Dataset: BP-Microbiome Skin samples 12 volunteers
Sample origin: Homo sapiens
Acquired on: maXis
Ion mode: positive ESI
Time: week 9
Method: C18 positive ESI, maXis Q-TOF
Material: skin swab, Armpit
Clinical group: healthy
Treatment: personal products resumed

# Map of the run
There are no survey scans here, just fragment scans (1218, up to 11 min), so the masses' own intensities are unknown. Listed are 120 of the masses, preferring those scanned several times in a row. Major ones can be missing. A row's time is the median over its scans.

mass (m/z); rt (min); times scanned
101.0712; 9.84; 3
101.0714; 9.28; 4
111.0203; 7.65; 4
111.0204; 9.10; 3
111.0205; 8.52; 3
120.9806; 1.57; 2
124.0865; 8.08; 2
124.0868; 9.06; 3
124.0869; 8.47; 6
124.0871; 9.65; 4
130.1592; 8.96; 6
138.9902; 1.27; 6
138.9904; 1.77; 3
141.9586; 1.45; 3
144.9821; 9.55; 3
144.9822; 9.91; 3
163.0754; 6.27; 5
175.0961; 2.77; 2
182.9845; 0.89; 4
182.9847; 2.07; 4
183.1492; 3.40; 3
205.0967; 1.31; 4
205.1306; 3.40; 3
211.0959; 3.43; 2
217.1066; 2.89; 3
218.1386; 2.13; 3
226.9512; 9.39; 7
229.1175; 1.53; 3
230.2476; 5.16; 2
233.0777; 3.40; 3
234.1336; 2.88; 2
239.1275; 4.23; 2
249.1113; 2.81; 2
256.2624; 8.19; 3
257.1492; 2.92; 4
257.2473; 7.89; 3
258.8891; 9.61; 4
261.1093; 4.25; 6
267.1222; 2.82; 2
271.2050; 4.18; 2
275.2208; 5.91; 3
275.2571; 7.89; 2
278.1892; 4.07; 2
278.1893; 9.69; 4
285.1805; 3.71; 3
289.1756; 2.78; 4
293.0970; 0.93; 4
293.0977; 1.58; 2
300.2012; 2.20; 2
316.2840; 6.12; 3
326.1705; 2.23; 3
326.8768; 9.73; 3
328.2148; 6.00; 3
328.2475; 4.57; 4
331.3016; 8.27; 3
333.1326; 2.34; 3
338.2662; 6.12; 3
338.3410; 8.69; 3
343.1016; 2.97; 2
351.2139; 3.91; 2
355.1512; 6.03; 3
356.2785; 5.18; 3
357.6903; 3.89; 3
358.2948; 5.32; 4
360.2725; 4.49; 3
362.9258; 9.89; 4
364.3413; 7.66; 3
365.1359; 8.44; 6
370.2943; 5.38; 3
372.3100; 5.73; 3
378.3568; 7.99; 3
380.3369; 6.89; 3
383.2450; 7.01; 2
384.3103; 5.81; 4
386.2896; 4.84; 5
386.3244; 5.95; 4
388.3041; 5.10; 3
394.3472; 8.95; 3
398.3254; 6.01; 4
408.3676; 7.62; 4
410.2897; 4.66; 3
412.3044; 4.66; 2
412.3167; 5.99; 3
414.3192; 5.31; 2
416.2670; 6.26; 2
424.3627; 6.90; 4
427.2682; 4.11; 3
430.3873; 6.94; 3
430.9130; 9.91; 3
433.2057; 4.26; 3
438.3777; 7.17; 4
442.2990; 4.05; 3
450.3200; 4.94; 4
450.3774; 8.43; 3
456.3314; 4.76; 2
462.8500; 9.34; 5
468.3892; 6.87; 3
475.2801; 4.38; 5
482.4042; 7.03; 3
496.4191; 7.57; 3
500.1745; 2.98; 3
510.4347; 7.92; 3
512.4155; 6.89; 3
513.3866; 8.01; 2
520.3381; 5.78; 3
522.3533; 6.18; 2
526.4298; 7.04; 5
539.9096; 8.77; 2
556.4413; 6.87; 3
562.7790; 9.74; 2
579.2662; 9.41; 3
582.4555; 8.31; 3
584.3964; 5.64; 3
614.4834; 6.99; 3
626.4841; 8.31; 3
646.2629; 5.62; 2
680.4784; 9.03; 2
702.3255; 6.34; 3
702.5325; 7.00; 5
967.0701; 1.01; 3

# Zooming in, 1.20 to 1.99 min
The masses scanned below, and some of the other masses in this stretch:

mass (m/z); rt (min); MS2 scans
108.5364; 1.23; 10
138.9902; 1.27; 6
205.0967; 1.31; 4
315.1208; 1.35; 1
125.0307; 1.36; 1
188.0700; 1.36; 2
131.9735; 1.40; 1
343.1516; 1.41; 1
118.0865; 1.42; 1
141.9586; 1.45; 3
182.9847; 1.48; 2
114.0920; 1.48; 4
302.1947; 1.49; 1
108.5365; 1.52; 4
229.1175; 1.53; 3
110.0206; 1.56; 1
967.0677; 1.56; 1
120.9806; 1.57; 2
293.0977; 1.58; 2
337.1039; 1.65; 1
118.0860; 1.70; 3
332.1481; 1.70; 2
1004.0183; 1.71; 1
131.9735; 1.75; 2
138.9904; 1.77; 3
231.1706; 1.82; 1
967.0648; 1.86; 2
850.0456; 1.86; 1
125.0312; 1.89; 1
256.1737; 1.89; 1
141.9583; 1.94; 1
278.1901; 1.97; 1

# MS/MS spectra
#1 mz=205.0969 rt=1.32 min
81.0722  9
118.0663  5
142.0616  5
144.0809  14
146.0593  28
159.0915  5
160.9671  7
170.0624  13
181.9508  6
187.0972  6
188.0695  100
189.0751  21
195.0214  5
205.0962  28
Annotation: Likely Tryptophan, NC(Cc1c[nH]c2ccccc12)C(=O)O (C11H12N2O2, [M+H]+). This scan alone may not settle the call. Estimated probability 0.72.
Possible structures for C11H12N2O2 [M+H]+ (probability): Tryptophan, NC(Cc1c[nH]c2ccccc12)C(=O)O 0.72 | other 0.28
Fragment ions: 205.0962: precursor | 188.0695: C11H10NO2+ loss of NH3 | 159.0915: C10H11N2+ tryptophan immonium | 146.0593: C9H8NO+ loss of C2H5NO | 144.0809: C10H10N+ loss of CH3NO2 | 118.0663: C8H8N+ from *c1c[nH]c2ccccc12

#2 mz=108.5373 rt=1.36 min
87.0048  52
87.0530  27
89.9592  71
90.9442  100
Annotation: Reads as inorganic or metal-containing ion. Estimated probability 0.80.

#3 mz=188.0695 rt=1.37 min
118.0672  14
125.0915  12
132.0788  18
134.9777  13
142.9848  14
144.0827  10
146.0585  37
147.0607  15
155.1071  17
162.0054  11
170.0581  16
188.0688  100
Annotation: Comes out with scan 1, and together they fit one molecule, C11H12N2O2, as [M+H]+ there and [M+H-NH3]+ here. That would make the ion C11H10NO2+.

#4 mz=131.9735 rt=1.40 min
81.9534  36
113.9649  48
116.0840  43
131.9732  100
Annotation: Reads as inorganic or metal-containing ion. This scan alone may not settle the call. Estimated probability 0.70.

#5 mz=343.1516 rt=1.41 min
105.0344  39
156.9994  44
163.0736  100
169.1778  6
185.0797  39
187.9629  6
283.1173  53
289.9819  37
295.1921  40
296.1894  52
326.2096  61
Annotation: Ion formula probably C20H23O5+. This scan alone may not settle the call. Some main peaks are unassigned, so the spectrum may be mixed.

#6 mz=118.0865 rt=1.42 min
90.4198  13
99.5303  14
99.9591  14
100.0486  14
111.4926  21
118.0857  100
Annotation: Ion formula probably C5H12NO2+. This scan alone may not settle the call.

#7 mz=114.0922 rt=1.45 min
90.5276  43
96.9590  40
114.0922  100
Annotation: Ion formula probably C6H12NO+. This scan alone may not settle the call.

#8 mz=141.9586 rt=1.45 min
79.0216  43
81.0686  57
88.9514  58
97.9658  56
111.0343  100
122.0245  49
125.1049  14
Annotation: Ion formula probably C4NO3S+. This ion alone may not settle the call. Some main peaks are unassigned, so the spectrum may be mixed.

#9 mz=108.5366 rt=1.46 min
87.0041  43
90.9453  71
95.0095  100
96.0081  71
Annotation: Reads as inorganic or metal-containing ion. This scan alone may not settle the call. Estimated probability 0.77.

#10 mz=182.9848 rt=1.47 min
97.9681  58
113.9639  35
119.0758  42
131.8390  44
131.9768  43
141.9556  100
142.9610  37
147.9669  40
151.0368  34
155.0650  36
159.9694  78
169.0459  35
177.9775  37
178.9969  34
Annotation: Reads as inorganic or metal-containing ion. This scan alone may not settle the call. Estimated probability 0.78.

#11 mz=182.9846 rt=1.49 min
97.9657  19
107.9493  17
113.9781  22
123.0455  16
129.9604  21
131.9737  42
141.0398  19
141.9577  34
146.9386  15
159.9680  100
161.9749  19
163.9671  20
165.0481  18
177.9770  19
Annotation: Reads as inorganic or metal-containing ion. This scan alone may not settle the call. Estimated probability 0.78.

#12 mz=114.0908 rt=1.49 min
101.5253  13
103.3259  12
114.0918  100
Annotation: Ion formula probably C6H12NO+. This scan alone may not settle the call.

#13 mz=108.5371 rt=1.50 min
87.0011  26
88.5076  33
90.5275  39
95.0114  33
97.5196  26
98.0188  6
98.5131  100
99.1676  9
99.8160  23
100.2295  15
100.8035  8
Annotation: Reads as inorganic or metal-containing ion. This scan alone may not settle the call. Estimated probability 0.77.

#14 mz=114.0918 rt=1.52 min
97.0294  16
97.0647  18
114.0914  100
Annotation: Ion formula C6H12NO+; adduct and structure open. This scan alone may not settle the call. Estimated probability 0.93.
Fragment ions: 114.0914: precursor | 97.0647: C6H9O+ loss of NH3

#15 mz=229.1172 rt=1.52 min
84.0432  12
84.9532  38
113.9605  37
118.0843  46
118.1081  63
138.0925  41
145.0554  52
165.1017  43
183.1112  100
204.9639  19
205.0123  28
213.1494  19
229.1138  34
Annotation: Ion formula C10H17N2O4+; adduct and structure open. This scan alone may not settle the call.

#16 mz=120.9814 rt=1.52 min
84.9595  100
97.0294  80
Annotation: Reads as inorganic or metal-containing ion. This scan alone may not settle the call. Estimated probability 0.77.

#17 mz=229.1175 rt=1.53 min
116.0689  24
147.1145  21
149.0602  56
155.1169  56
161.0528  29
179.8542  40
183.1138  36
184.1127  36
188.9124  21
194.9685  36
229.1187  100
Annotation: Ion formula C10H17N2O4+; adduct and structure open. This scan alone may not settle the call.

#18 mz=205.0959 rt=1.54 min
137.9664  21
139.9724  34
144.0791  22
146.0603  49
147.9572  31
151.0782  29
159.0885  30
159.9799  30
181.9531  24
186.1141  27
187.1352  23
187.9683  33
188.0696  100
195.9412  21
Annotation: Ion formula probably C11H13N2O2+. Some main peaks are unassigned, so the spectrum may be mixed.

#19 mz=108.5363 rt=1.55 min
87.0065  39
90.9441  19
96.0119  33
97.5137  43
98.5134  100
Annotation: Reads as inorganic or metal-containing ion. This scan alone may not settle the call. Estimated probability 0.78.

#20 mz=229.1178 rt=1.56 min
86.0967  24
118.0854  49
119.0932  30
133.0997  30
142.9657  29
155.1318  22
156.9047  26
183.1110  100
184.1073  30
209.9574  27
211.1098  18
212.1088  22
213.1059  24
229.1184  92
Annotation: Ion formula C10H17N2O4+; adduct and structure open. This scan alone may not settle the call.

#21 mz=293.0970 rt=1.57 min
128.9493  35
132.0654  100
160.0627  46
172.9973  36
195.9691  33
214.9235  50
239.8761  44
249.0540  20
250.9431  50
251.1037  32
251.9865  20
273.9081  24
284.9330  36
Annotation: Likely EDTA, O=C(O)CN(CCN(CC(=O)O)CC(=O)O)CC(=O)O (C10H16N2O8, [M+H]+). Some main peaks are unassigned, so the spectrum may be mixed.

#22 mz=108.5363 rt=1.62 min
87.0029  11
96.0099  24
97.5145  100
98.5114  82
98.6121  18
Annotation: Reads as inorganic or metal-containing ion. This scan alone may not settle the call. Estimated probability 0.54.

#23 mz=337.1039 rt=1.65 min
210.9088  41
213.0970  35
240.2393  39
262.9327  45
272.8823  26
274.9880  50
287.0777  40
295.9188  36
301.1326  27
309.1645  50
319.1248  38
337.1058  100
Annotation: Ion formula probably C18H18NaO5+. This ion alone may not settle the call. Some main peaks are unassigned, so the spectrum may be mixed.

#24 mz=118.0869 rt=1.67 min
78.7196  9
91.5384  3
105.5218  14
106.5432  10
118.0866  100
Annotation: Ion formula probably C5H12NO2+. This scan alone may not settle the call.

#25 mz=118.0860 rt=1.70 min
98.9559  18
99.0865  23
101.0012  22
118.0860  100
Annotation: Ion formula probably C5H12NO2+.

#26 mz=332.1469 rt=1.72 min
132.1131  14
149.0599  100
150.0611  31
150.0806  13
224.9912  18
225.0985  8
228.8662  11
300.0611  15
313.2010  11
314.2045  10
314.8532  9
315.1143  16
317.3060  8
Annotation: Ion formula probably C18H22NO5+. This scan alone may not settle the call.

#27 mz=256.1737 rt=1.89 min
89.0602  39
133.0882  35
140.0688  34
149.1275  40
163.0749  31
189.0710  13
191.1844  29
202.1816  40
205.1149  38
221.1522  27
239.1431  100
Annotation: Ion formula C10H26NO6+; adduct and structure open. This scan alone may not settle the call. Some main peaks are unassigned, so the spectrum may be mixed.

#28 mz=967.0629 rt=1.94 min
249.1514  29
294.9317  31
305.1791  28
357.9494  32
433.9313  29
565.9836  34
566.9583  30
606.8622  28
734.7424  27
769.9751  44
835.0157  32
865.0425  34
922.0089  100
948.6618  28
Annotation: Losses from the precursor: C2H7N to 922.0089, C5H8O4 to 835.0157. No confident formula. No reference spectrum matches.

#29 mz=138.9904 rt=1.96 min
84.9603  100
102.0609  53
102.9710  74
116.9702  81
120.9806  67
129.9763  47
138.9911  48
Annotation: Likely calcium adduct ion: CaCH7O5+. This scan alone may not settle the call. Estimated probability 0.83.

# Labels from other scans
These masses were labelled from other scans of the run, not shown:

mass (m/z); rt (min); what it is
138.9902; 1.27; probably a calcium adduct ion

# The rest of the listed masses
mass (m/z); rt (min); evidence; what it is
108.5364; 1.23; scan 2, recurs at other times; probably an inorganic or metal-containing ion (perhaps background, or a peak's tail)
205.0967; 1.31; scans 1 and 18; likely Tryptophan, C11H12N2O2 [M+H]+
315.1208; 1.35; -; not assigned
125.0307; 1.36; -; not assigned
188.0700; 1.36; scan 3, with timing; probably [M+H-NH3]+ of the molecule that gives 205.0967 (likely Tryptophan)
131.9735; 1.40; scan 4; probably an inorganic or metal-containing ion
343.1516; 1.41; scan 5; tentatively C20H23O5+ (the spectrum may be mixed)
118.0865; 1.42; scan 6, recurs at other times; tentatively C5H12NO2+ (perhaps background, or a peak's tail)
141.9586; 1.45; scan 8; tentatively C4NO3S+ (the spectrum may be mixed)
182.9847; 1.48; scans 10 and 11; probably an inorganic or metal-containing ion
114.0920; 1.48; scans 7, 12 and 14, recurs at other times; tentatively C6H12NO+ (perhaps background, or a peak's tail)
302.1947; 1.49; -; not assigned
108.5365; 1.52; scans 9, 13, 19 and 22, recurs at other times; probably an inorganic or metal-containing ion (perhaps background, or a peak's tail)
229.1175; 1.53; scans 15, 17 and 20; probably C10H17N2O4+
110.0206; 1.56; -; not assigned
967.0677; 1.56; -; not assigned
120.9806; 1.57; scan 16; probably an inorganic or metal-containing ion
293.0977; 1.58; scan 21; likely EDTA, C10H16N2O8 [M+H]+ (the spectrum may be mixed), usually a lab contaminant
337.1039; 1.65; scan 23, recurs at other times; tentatively C18H18NaO5+ (the spectrum may be mixed) (perhaps background, or a peak's tail)
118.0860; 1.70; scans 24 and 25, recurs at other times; tentatively C5H12NO2+ (perhaps background, or a peak's tail)
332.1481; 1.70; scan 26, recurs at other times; tentatively C18H22NO5+ (perhaps background, or a peak's tail)
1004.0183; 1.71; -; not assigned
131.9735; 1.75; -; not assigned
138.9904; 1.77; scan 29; probably a calcium adduct ion
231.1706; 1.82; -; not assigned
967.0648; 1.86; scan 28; not assigned
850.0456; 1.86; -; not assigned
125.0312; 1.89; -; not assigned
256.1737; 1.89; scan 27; probably C10H26NO6+ (the spectrum may be mixed)
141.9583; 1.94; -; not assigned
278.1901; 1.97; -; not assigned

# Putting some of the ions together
- At 1.31 min, 2 masses probably come from one molecule, likely Tryptophan (C11H12N2O2): 205.0967 [M+H]+ and 188.0700 [M+H-NH3]+.